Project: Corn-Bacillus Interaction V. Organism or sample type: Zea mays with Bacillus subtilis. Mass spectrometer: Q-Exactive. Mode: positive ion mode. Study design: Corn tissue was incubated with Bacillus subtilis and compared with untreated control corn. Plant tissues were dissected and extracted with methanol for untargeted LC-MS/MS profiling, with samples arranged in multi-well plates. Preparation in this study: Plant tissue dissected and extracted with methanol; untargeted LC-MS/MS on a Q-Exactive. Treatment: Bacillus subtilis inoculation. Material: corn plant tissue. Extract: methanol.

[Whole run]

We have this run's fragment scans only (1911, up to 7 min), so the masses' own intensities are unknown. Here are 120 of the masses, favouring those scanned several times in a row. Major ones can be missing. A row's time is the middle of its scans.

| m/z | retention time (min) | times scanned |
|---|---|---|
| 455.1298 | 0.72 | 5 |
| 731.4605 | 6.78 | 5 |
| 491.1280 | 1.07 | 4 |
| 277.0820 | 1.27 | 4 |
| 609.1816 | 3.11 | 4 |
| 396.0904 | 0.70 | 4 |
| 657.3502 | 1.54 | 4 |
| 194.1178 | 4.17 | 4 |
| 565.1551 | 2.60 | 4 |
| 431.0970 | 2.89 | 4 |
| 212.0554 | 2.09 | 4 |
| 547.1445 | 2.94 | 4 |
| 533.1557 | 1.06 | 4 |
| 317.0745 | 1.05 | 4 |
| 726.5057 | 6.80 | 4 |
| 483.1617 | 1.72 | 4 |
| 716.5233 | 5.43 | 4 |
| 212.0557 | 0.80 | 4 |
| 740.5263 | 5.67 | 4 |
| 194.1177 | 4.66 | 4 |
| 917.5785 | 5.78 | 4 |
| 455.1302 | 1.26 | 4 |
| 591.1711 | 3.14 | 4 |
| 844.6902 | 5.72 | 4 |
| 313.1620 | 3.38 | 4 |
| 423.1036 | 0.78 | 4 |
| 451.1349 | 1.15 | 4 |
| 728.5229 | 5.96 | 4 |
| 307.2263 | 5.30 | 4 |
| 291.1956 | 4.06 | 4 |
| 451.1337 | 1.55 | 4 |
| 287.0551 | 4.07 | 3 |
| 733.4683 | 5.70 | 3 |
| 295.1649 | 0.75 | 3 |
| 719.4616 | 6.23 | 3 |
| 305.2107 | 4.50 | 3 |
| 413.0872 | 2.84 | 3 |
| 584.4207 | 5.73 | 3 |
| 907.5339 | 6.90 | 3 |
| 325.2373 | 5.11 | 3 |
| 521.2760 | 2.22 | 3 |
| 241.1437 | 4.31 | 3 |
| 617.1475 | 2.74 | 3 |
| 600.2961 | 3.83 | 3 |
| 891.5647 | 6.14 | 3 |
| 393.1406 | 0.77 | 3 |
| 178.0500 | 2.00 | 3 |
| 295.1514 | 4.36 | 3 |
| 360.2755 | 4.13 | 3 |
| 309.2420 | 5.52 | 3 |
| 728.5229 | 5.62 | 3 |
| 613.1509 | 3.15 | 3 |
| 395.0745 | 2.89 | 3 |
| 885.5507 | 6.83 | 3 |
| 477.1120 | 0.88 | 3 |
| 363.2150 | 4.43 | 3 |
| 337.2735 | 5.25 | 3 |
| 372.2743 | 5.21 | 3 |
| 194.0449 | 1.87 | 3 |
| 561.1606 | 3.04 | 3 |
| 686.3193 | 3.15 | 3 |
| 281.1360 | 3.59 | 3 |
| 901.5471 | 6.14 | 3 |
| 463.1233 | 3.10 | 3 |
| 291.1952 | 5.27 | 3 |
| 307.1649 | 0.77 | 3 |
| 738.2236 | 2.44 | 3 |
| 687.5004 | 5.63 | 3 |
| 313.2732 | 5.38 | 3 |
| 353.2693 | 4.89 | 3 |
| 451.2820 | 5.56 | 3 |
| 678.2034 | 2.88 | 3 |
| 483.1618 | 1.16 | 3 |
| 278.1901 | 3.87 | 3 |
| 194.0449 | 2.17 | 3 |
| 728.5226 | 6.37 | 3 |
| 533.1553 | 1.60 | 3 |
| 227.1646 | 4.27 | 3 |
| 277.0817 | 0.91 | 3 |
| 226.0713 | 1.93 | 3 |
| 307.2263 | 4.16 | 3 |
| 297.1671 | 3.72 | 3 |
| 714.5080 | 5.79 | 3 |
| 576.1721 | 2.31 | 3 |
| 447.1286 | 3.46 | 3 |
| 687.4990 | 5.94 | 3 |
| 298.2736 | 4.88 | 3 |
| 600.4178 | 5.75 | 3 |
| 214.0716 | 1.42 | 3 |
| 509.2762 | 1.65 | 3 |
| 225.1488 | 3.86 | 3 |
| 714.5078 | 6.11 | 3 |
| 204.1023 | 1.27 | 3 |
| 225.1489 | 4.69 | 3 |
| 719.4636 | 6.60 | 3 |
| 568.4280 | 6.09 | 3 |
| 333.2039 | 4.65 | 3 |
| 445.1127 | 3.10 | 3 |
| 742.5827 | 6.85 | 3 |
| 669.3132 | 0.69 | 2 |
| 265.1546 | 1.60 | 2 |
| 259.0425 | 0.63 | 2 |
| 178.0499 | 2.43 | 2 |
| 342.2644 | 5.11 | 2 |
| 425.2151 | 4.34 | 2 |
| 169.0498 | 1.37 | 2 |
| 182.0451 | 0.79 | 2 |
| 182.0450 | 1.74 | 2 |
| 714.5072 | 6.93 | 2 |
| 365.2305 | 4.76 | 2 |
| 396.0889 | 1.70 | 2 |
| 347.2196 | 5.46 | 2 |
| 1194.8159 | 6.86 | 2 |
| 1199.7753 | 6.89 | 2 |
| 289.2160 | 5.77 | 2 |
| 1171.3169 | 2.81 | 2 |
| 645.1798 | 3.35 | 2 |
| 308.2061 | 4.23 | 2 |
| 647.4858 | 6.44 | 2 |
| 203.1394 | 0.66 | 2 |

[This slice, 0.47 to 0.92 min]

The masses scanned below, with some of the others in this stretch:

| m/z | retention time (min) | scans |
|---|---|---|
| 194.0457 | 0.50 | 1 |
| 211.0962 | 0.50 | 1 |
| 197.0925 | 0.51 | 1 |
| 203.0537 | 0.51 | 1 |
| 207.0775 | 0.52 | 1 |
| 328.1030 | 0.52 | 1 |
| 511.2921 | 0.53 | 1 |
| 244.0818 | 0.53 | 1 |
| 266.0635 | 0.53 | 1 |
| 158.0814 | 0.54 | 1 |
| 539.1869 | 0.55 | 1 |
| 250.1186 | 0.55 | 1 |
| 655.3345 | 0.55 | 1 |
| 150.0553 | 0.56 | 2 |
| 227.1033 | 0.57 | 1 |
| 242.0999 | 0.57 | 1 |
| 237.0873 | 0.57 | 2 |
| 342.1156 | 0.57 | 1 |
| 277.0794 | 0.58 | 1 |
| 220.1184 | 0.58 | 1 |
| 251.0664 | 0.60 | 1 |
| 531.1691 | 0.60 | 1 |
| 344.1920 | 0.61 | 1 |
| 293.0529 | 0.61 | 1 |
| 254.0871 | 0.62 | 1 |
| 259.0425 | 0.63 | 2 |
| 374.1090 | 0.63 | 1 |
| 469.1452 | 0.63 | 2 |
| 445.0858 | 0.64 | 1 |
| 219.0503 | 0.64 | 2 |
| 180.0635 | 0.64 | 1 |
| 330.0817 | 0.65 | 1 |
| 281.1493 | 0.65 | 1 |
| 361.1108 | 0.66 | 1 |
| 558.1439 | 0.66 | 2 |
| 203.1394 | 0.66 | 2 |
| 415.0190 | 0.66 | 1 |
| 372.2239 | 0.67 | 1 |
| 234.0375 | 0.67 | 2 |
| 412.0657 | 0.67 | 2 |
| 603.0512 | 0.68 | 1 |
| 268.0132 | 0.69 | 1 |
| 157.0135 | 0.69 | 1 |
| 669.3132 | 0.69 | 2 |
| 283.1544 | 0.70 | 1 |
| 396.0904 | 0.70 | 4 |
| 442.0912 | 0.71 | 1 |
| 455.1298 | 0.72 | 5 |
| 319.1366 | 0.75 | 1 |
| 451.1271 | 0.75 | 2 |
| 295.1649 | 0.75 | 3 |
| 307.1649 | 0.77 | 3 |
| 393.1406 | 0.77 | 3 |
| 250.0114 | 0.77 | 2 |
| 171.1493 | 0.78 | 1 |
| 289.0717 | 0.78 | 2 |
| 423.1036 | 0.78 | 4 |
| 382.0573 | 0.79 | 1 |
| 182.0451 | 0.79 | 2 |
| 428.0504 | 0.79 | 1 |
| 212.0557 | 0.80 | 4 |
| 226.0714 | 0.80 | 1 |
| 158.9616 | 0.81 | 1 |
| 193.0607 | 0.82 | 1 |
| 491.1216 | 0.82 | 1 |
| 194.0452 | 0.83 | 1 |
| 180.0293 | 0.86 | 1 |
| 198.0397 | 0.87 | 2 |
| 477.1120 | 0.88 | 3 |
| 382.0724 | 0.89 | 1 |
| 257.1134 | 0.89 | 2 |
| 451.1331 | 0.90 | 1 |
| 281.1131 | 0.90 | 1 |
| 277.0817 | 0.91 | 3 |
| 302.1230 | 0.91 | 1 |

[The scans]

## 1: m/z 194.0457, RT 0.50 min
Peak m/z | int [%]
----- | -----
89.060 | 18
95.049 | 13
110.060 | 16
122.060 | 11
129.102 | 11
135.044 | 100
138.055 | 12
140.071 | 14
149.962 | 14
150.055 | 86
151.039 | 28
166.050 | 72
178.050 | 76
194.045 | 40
Best ion formula, uncertain: C9H8NO4+. The call may need more than this one scan. Confidence 0.57.
Fragment ions: 95.049 = C6H7O+ loss of C3HNO3 | 110.060 = C6H8NO+ loss of C3O3 | 122.060 = C7H8NO+ loss of C2O3 | 135.044 = C8H7O2+ loss of CHNO2 | 138.055 = C7H8NO2+ loss of C2O2 | 150.055 = C8H8NO2+ loss of CO2 | 151.039 = C8H7O3+ loss of HNCO | 166.050 = C8H8NO3+ loss of CO | 194.045 = C9H8NO4+ precursor
Possible structures for C9H9NO5 [M+H-H2O]+ (probability): DIMBOA, COc1ccc2c(c1)OC(O)C(=O)N2O (0.20) | other (0.80)

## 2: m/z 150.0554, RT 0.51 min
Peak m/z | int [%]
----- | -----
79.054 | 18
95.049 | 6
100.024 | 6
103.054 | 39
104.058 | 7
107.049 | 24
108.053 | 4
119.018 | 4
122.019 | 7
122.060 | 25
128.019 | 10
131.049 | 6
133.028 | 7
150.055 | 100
Ion formula C8H8NO2+; adduct and structure open. Confidence 0.97.
Fragment ions: 79.054 = C6H7+ loss of C2HNO2 | 95.049 = C6H7O+ loss of C2HNO | 107.049 = C7H7O+ loss of HNCO | 122.060 = C7H8NO+ loss of CO | 133.028 = C8H5O2+ loss of NH3 | 150.055 = C8H8NO2+ precursor

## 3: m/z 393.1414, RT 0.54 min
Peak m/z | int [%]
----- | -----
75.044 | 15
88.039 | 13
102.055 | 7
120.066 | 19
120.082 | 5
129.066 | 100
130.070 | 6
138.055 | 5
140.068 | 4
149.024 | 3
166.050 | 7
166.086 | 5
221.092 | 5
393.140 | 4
Low-mass fragments fit 129.066 C5H9N2O2+, 120.066 C4H10NO3+, 102.055 C4H8NO2+, 88.039 C3H6NO2+, 75.044 C3H7O2+. Candidate ion formulas, none certain: C20H20F3N2O3+ 0.39.

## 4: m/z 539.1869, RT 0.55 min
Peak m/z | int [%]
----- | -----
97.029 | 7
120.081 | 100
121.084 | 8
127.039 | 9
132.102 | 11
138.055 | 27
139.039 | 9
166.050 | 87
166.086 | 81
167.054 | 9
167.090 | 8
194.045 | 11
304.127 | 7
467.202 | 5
Low-mass fragments fit 139.039 C7H7O3+, 138.055 C7H8NO2+, 132.102 C6H14NO2+, 127.039 C6H7O3+, 120.081 C8H10N+, 97.029 C5H5O2+.

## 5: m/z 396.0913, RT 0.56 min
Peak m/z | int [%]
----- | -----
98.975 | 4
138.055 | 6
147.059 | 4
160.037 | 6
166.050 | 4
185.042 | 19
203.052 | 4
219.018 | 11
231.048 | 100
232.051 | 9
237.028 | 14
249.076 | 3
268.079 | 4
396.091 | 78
Likely DIMBOA + O-Hex, COc1ccc2c(c1)OC(OC1OC(CO)C(O)C(O)C1O)C(=O)N2O or a close isomer (C15H19NO10, [M+Na]+). Confidence 0.85. Class: Organooxygen compounds.
Fragment ions: 138.055 = C7H8NO2+ | 160.037 = C7H7NNaO2+ | 185.042 = C6H10NaO5+ | 203.052 = C6H12NaO6+ | 231.048 = C7H12NaO7+ | 268.079 = C10H15NNaO6+ | 396.091 = C15H19NNaO10+ precursor

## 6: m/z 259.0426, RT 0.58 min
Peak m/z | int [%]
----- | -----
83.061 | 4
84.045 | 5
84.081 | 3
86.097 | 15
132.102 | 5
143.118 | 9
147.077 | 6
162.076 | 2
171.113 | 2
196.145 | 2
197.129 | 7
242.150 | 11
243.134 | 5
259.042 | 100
Low-mass fragments fit 84.045 C4H6NO+.

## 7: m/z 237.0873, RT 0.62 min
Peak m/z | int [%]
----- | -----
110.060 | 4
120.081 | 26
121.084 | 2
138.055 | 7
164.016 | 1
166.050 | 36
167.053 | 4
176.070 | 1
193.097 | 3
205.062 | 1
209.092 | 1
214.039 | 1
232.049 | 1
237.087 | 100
Likely formula C11H12N2O4 ([M+H]+, ion C11H13N2O4+). Confidence 0.85.
Fragment ions: 110.060 = C6H8NO+ | 120.081 = C8H10N+ | 138.055 = C7H8NO2+ loss of C4H5NO2 | 166.050 = C8H8NO3+ loss of C3H5NO | 193.097 = C10H13N2O2+ loss of CO2 | 237.087 = C11H13N2O4+ precursor

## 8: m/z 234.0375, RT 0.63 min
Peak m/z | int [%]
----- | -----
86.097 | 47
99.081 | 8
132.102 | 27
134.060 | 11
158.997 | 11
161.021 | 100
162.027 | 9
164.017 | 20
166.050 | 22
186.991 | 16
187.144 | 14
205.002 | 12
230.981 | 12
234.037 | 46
Ion formula C9H9NNaO5+; adduct and structure open. This ion alone may not settle the call.

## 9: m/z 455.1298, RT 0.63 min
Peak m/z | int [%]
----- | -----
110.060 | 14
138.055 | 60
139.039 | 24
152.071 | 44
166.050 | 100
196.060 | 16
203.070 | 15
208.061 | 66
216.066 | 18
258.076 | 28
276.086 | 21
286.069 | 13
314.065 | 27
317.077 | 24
Best ion formula, uncertain: C19H23N2O11+. Confidence 0.59.
Fragment ions: 110.060 = C6H8NO+ | 138.055 = C7H8NO2+ | 139.039 = C7H7O3+ | 152.071 = C8H10NO2+ | 166.050 = C8H8NO3+ | 196.060 = C9H10NO4+ | 203.070 = C12H11O3+ | 208.061 = C10H10NO4+ | 216.066 = C12H10NO3+ | 258.076 = C14H12NO4+ | 276.086 = C14H14NO5+ | 286.069 = C12H14O8+• | 314.065 = C16H12NO6+ | 317.077 = C15H13N2O6+

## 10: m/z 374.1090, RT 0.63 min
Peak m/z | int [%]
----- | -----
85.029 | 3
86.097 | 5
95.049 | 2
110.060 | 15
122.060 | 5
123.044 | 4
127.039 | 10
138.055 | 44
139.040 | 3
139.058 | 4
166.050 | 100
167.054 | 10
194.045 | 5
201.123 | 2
Elutes with scan 5, and together they fit one molecule, C15H19NO10, as [M+Na]+ there and [M+H]+ here. Likely DIMBOA + O-Hex, COc1ccc2c(c1)OC(OC1OC(CO)C(O)C(O)C1O)C(=O)N2O or a close isomer (C15H19NO10, [M+H]+). Confidence 0.72.
Fragment ions: 86.097 = C5H12N+ | 110.060 = C6H8NO+ | 122.060 = C7H8NO+ | 127.039 = C6H7O3+ | 138.055 = C7H8NO2+ | 166.050 = C8H8NO3+ | 194.045 = C9H8NO4+

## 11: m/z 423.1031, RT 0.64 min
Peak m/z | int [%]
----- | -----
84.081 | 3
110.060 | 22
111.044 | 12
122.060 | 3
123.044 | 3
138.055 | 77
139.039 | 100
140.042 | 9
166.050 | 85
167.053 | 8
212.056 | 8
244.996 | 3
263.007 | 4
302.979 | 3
[2M+H]+ of C9H9NO5; best candidate, uncertain: DIMBOA, COc1ccc2c(c1)OC(O)C(=O)N2O. This ion alone may not settle the call. Confidence 0.65.
Fragment ions: 110.060 = C6H8NO+ | 111.044 = C6H7O2+ | 138.055 = C7H8NO2+ | 139.039 = C7H7O3+ | 166.050 = C8H8NO3+ | 212.056 = C9H10NO5+

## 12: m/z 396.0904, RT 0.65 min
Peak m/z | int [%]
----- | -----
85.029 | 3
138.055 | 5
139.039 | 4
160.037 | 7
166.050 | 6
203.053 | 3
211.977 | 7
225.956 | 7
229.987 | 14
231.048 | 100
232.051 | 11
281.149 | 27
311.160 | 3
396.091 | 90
Likely DIMBOA + O-Hex, COc1ccc2c(c1)OC(OC1OC(CO)C(O)C(O)C1O)C(=O)N2O or a close isomer (C15H19NO10, [M+Na]+). A better scan would help confirm this. Confidence 0.80.
Fragment ions: 138.055 = C7H8NO2+ | 160.037 = C7H7NNaO2+ | 166.050 = C8H8NO3+ | 231.048 = C7H12NaO7+ | 396.091 = C15H19NNaO10+ precursor

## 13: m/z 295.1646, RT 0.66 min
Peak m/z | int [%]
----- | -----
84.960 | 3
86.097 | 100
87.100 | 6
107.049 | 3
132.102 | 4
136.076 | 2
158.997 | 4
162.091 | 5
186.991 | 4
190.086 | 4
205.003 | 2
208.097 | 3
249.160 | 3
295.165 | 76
Best ion formula, uncertain: C15H23N2O4+. Confidence 0.64.
Fragment ions: 86.097 = C5H12N+ | 162.091 = C10H12NO+ | 295.165 = C15H23N2O4+ precursor
Possible structures for C15H22N2O4 [M+H]+ (probability): H-Leu-Tyr-OH, CC(C)CC(N)C(=O)NC(Cc1ccc(O)cc1)C(=O)O (0.15) | Ile-Tyr, CCC(C)C(N)C(=O)NC(Cc1ccc(O)cc1)C(=O)O (0.05) | other (0.80)

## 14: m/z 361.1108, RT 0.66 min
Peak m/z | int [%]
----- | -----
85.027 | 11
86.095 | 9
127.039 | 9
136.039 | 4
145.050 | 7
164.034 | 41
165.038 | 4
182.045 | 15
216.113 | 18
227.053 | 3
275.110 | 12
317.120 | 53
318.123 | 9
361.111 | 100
Mass differences fit CO2 to 317.120, C3H2O3 to 275.110. Low-mass fragments fit 127.039 C6H7O3+.

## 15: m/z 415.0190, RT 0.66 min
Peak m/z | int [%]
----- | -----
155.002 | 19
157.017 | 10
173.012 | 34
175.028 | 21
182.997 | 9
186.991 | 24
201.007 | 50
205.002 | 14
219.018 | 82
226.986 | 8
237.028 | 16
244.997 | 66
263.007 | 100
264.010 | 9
Likely metal adduct ion. Confidence 0.69.

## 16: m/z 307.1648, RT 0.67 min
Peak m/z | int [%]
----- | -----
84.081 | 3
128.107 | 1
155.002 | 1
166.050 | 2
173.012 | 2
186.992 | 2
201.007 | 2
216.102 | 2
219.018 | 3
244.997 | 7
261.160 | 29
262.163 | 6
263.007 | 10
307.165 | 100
Probably not a sample metabolite as such: calcium adduct ion, CaC10H27N4O4+. Confidence 0.60.

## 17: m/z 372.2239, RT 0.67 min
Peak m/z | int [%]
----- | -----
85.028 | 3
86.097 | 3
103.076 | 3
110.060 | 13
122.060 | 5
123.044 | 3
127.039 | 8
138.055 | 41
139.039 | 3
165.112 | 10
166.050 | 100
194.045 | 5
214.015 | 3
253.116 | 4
Low-mass fragments fit 165.112 C7H17O4+, 138.055 C7H8NO2+, 127.039 C6H7O3+, 122.060 C7H8NO+, 110.060 C6H8NO+.

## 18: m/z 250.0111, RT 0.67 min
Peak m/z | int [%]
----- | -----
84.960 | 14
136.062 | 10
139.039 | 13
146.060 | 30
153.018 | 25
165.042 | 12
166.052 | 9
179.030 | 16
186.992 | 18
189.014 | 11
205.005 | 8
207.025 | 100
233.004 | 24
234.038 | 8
Best ion formula, uncertain: C9H9KNO5+. This ion alone may not settle the call. Much of the strong signal is not assigned to this ion.

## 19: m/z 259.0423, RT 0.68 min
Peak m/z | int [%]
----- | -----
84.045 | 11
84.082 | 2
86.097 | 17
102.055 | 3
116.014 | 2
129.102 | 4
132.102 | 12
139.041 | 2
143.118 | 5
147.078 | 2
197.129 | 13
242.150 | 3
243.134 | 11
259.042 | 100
Low-mass fragments fit 84.045 C4H6NO+.

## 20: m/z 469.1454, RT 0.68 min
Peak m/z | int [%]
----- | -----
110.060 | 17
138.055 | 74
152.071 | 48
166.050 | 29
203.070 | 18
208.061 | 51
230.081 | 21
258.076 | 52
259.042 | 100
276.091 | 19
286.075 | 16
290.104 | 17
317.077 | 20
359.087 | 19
Low-mass fragments fit 152.071 C8H10NO2+, 138.055 C7H8NO2+, 110.060 C6H8NO+. Candidate ion formulas, none certain: C21H29N2O6S2+ 0.12.

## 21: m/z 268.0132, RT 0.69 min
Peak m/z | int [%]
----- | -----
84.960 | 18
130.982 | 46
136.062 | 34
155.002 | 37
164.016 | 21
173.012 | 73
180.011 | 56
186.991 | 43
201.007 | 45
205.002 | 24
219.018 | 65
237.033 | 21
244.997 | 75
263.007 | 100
Unknown.

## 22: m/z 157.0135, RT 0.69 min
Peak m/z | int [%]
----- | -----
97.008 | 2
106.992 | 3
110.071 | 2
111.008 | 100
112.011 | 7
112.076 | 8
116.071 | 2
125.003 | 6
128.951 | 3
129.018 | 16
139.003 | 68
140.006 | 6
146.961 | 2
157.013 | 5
Ion formula C6H5O5+; adduct and structure open. A better scan would help confirm this. Confidence 0.96.
Fragment ions: 111.008 = C5H3O3+ loss of CH2O2 | 129.018 = C5H5O4+ loss of CO | 157.013 = C6H5O5+ precursor

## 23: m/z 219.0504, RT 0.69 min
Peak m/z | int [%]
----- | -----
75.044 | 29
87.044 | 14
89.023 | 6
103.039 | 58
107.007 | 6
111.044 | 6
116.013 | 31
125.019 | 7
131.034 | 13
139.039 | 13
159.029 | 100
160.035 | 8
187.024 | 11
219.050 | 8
Best ion formula, uncertain: C8H11O7+. Confidence 0.76.
Fragment ions: 75.044 = C3H7O2+ | 87.044 = C4H7O2+ | 89.023 = C3H5O3+ | 103.039 = C4H7O3+ | 111.044 = C6H7O2+ | 131.034 = C5H7O4+ loss of C3H4O3 | 139.039 = C7H7O3+ loss of CH4O4 | 159.029 = C6H7O5+ loss of C2H4O2 | 187.024 = C7H7O6+ loss of CH4O | 219.050 = C8H11O7+ precursor

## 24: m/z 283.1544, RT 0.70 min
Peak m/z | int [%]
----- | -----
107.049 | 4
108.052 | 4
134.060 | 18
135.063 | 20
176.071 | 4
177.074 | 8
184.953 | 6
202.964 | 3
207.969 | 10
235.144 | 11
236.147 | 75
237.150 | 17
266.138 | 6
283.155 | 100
Best ion formula, uncertain: C15H23O5+. A better scan would help confirm this.

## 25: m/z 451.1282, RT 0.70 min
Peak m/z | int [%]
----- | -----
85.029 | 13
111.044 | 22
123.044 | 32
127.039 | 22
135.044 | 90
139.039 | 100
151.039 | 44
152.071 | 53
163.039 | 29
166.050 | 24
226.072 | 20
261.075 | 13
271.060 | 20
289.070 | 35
Low-mass fragments fit 152.071 C8H10NO2+, 139.039 C7H7O3+, 127.039 C6H7O3+, 123.044 C7H7O2+, 111.044 C6H7O2+, 85.029 C4H5O2+. Candidate ion formulas, none certain: C19H23N4O7S+ 0.40; C27H19N2O5+ 0.19.

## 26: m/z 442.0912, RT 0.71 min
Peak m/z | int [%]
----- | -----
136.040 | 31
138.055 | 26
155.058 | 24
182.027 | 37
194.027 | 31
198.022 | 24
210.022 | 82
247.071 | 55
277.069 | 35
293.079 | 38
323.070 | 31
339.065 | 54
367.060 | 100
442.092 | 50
Mass differences fit C2H5NO2 to 367.060. Candidate ion formulas, none certain: C17H20N3O9S+ 0.84. Top candidate: [M+H]+ of C17H19N3O9S. If C17H20N3O9S+: assigned product ions: 367.060 C15H15N2O7S+, 339.065 C14H15N2O6S+, 323.070 C14H15N2O5S+, 247.071 C12H11N2O4+, 210.022 C9H8NO3S+, 198.022 C8H8NO3S+, 194.027 C9H8NO2S+, 182.027 C8H8NO2S+, 138.055 C7H8NO2+, 136.040 C7H6NO2+.

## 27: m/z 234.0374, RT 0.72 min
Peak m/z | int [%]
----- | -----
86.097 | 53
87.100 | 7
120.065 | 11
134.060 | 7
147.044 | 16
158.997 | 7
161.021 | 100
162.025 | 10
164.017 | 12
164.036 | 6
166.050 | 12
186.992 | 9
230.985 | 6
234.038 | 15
[M+Na]+ of C9H9NO5; best candidate, uncertain: DIMBOA, COc1ccc2c(c1)OC(O)C(=O)N2O. This ion alone may not settle the call. Confidence 0.70.
Fragment ions: 147.044 = C9H7O2+ loss of H2NNaO3 | 161.021 = C7H6NaO3+ loss of C2H3NO2 | 166.050 = C8H8NO3+ loss of CHNaO2 | 234.038 = C9H9NNaO5+ precursor

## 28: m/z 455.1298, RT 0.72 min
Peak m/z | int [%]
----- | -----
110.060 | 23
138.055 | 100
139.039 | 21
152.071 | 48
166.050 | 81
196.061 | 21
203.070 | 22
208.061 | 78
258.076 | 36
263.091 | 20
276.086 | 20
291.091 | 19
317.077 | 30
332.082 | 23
Low-mass fragments fit 152.071 C8H10NO2+, 139.039 C7H7O3+, 138.055 C7H8NO2+, 110.060 C6H8NO+. Candidate ion formulas, none certain: C20H27N2O6S2+ 0.15.

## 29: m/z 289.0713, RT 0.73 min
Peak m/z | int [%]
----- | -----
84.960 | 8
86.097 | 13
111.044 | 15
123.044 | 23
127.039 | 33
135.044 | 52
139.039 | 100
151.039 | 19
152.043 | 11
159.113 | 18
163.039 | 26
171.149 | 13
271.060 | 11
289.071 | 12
Mass differences fit H2O to 271.060. Low-mass fragments fit 139.039 C7H7O3+, 127.039 C6H7O3+, 123.044 C7H7O2+, 111.044 C6H7O2+, 86.097 C5H12N+. Candidate ion formulas, none certain: C13H15ClN2NaO2+ 0.10.

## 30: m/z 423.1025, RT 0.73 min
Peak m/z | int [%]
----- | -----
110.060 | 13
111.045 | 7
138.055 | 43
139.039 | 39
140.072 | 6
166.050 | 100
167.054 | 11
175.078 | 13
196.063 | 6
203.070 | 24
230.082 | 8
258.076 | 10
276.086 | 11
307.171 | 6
Best ion formula, uncertain: C18H19N2O10+. This ion alone may not settle the call. Confidence 0.50.
Fragment ions: 110.060 = C6H8NO+ | 138.055 = C7H8NO2+ | 139.039 = C7H7O3+ | 166.050 = C8H8NO3+ | 203.070 = C12H11O3+ | 230.082 = C13H12NO3+ | 258.076 = C14H12NO4+ | 276.086 = C14H14NO5+

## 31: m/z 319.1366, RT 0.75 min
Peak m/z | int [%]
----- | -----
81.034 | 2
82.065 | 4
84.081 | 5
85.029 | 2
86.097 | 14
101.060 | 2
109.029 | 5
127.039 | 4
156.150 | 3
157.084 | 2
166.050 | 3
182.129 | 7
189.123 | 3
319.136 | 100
Mass differences fit C6H10O5 to 157.084. Low-mass fragments fit 156.150 C8H18N3+, 127.039 C6H7O3+, 109.029 C6H5O2+, 101.060 C5H9O2+, 86.097 C5H12N+, 85.029 C4H5O2+, 84.081 C5H10N+, 82.065 C5H8N+, 81.034 C5H5O+. Candidate ion formulas, none certain: C10H19N6O6+ 0.09.

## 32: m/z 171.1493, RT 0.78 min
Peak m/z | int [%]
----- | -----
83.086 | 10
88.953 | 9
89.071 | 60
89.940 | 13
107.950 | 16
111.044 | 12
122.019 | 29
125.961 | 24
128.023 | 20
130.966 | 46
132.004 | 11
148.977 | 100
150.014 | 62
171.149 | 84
Best ion formula, uncertain: C9H19N2O+. A better scan would help confirm this. Much of the strong signal is not assigned to this ion.

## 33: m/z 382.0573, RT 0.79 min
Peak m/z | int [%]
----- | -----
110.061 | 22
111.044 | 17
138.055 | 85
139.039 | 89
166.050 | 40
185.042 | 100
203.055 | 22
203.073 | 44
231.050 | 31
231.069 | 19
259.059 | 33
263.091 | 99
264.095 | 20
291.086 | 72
Low-mass fragments fit 139.039 C7H7O3+, 138.055 C7H8NO2+, 111.044 C6H7O2+.

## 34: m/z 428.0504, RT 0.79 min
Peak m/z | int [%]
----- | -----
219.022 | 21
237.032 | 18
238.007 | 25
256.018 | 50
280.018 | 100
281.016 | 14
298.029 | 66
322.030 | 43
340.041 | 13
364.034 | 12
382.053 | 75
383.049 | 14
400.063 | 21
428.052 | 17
Likely metal adduct ion. Confidence 0.63.

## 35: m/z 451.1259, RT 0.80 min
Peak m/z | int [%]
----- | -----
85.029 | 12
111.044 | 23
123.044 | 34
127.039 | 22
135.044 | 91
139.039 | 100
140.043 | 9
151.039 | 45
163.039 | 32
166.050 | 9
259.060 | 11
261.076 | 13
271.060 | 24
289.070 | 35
Low-mass fragments fit 139.039 C7H7O3+, 127.039 C6H7O3+, 123.044 C7H7O2+, 111.044 C6H7O2+, 85.029 C4H5O2+. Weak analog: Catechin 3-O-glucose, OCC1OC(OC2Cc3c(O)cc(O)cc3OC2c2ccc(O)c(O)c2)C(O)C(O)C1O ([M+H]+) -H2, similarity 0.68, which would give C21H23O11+.

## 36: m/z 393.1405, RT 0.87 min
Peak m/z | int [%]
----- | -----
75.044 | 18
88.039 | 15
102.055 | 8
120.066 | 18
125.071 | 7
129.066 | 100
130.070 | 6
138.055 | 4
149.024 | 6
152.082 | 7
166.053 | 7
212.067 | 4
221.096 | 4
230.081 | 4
Candidate ion formulas, none certain: C17H21N4O7+ 0.52. Top candidate: [M+H]+ of C17H20N4O7. If C17H21N4O7+: assigned product ions: 230.081 C13H12NO3+, 152.082 C7H10N3O+, 149.024 C8H5O3+, 129.066 C5H9N2O2+, 125.071 C6H9N2O+, 120.066 C4H10NO3+, 102.055 C4H8NO2+, 88.039 C3H6NO2+, 75.044 C3H7O2+.

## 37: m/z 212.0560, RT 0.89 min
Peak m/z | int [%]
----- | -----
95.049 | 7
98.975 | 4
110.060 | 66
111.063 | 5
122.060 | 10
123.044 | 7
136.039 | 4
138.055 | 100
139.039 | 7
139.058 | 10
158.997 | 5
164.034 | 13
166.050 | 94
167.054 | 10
This mass peaks at the same time as that of scan 11, and the two masses fit one molecule, C9H9NO5, as [2M+H]+ there and [M+H]+ here. Likely DIMBOA, COc1ccc2c(c1)OC(O)C(=O)N2O (C9H9NO5, [M+H]+). Confidence 0.78. Class: Benzoxazines.
Fragment ions: 95.049 = C6H7O+ | 110.060 = C6H8NO+ | 122.060 = C7H8NO+ loss of C2H2O4 | 123.044 = C7H7O2+ loss of C2H3NO3 | 138.055 = C7H8NO2+ loss of C2H2O3 | 139.039 = C7H7O3+ loss of C2H3NO2 | 164.034 = C8H6NO3+ loss of CH4O2 | 166.050 = C8H8NO3+ loss of CH2O2
Possible structures for C9H9NO5 [M+H]+ (probability): DIMBOA, COc1ccc2c(c1)OC(O)C(=O)N2O (0.78) | other (0.22)

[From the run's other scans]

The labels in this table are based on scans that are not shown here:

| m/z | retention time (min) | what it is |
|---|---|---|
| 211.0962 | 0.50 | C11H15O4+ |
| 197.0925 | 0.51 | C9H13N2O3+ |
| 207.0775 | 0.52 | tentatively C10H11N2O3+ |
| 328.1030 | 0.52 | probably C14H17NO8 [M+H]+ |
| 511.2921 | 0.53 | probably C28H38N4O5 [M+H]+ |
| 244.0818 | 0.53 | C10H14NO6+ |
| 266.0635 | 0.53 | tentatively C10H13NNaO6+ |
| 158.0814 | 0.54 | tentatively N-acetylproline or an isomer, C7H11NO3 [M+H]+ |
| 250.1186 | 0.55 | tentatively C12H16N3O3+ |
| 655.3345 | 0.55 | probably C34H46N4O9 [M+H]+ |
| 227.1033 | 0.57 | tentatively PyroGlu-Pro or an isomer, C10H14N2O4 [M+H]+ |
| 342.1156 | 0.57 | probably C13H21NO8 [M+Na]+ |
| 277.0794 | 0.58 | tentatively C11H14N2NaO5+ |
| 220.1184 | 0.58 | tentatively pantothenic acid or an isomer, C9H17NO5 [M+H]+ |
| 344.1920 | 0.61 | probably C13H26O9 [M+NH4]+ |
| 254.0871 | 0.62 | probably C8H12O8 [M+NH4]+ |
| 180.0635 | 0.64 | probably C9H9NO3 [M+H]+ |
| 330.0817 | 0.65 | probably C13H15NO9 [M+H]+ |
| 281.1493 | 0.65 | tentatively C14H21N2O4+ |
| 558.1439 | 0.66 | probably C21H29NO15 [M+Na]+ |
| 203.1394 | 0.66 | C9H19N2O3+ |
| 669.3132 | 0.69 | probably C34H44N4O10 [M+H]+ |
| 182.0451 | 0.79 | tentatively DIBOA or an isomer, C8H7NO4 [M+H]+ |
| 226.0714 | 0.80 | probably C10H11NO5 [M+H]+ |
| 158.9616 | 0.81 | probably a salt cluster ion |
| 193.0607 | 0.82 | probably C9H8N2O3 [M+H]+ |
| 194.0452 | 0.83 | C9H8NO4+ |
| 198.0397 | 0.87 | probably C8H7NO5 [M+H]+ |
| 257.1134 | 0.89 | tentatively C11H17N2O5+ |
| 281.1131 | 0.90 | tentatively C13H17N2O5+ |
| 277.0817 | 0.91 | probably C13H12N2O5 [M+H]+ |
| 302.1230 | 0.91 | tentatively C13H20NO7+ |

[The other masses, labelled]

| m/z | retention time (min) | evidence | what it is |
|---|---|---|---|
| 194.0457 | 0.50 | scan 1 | tentatively C9H8NO4+ |
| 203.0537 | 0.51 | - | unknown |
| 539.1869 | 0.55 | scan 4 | unknown |
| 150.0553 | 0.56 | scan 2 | C8H8NO2+ |
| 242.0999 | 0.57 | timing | probably [M+Na]+ of the molecule that gives 220.1184 (tentatively pantothenic acid or an isomer) |
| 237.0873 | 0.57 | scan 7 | probably C11H12N2O4 [M+H]+ |
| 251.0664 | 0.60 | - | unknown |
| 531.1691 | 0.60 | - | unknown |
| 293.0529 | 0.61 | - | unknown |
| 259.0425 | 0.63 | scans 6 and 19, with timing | probably [M+Na]+ of the molecule that gives 254.0871 (C8H12O8) |
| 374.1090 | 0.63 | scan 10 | likely DIMBOA + O-Hex or an isomer, C15H19NO10 [M+H]+ |
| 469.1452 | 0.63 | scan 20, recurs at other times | unknown (perhaps background, or a peak's tail) |
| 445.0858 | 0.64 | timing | probably [2M+Na]+ of the molecule that gives 234.0375 (tentatively DIMBOA) |
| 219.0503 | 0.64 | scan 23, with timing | probably [M+H-H2O]+ of the molecule that gives 254.0871 (C8H12O8) |
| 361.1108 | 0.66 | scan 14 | unknown |
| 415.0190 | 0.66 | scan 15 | probably a metal adduct ion |
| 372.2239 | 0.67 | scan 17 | unknown |
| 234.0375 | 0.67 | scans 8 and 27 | tentatively DIMBOA, C9H9NO5 [M+Na]+ |
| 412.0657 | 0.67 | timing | probably [M+K]+ of the molecule that gives 374.1090 (likely DIMBOA + O-Hex or an isomer) |
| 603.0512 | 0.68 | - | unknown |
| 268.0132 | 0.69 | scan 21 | unknown |
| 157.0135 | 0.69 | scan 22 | probably C6H5O5+ |
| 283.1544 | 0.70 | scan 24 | tentatively C15H23O5+ |
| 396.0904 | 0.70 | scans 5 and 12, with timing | probably [M+Na]+ of the molecule that gives 374.1090 (likely DIMBOA + O-Hex or an isomer) |
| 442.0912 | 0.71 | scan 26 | unknown |
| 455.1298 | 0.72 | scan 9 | tentatively C19H23N2O11+ |
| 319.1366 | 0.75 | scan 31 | unknown |
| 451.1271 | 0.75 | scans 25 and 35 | unknown |
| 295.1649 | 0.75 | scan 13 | tentatively C15H23N2O4+ |
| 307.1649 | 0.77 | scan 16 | probably a calcium adduct ion |
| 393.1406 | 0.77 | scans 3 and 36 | unknown |
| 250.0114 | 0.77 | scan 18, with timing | probably [M+K]+ of the molecule that gives 212.0557 (likely DIMBOA) |
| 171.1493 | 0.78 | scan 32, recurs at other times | tentatively C9H19N2O+ (the spectrum may be mixed) (perhaps background, or a peak's tail) |
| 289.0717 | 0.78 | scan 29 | unknown |
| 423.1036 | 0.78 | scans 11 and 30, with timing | probably [2M+H]+ of the molecule that gives 212.0557 (likely DIMBOA) |
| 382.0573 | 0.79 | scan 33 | unknown |
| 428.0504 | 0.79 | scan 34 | probably a metal adduct ion |
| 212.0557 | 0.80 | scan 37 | likely DIMBOA, C9H9NO5 [M+H]+ |
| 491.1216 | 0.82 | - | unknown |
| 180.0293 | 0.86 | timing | probably [M+H-H2O]+ of the molecule that gives 198.0397 (C8H7NO5) |
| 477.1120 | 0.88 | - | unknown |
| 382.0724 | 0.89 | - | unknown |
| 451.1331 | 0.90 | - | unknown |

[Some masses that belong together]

- At 0.58 min, 2 masses probably come from one molecule, tentatively pantothenic acid or an isomer (C9H17NO5): 220.1184 [M+H]+ and 242.0999 [M+Na]+.
- At 0.62 min, 3 masses probably come from one molecule, C8H12O8: 254.0871 [M+NH4]+, 259.0425 [M+Na]+ and 219.0503 [M+H-H2O]+.
- At 0.63 min, 3 masses probably come from one molecule, likely DIMBOA + O-Hex or an isomer (C15H19NO10): 374.1090 [M+H]+, 396.0904 [M+Na]+ and 412.0657 [M+K]+.
- At 0.67 min, 2 masses probably come from one molecule, tentatively DIMBOA (C9H9NO5): 234.0375 [M+Na]+ and 445.0858 [2M+Na]+.
- At 0.80 min, 3 masses probably come from one molecule, likely DIMBOA (C9H9NO5): 212.0557 [M+H]+, 250.0114 [M+K]+ and 423.1036 [2M+H]+.
- At 0.87 min, 2 masses probably come from one molecule, C8H7NO5: 198.0397 [M+H]+ and 180.0293 [M+H-H2O]+.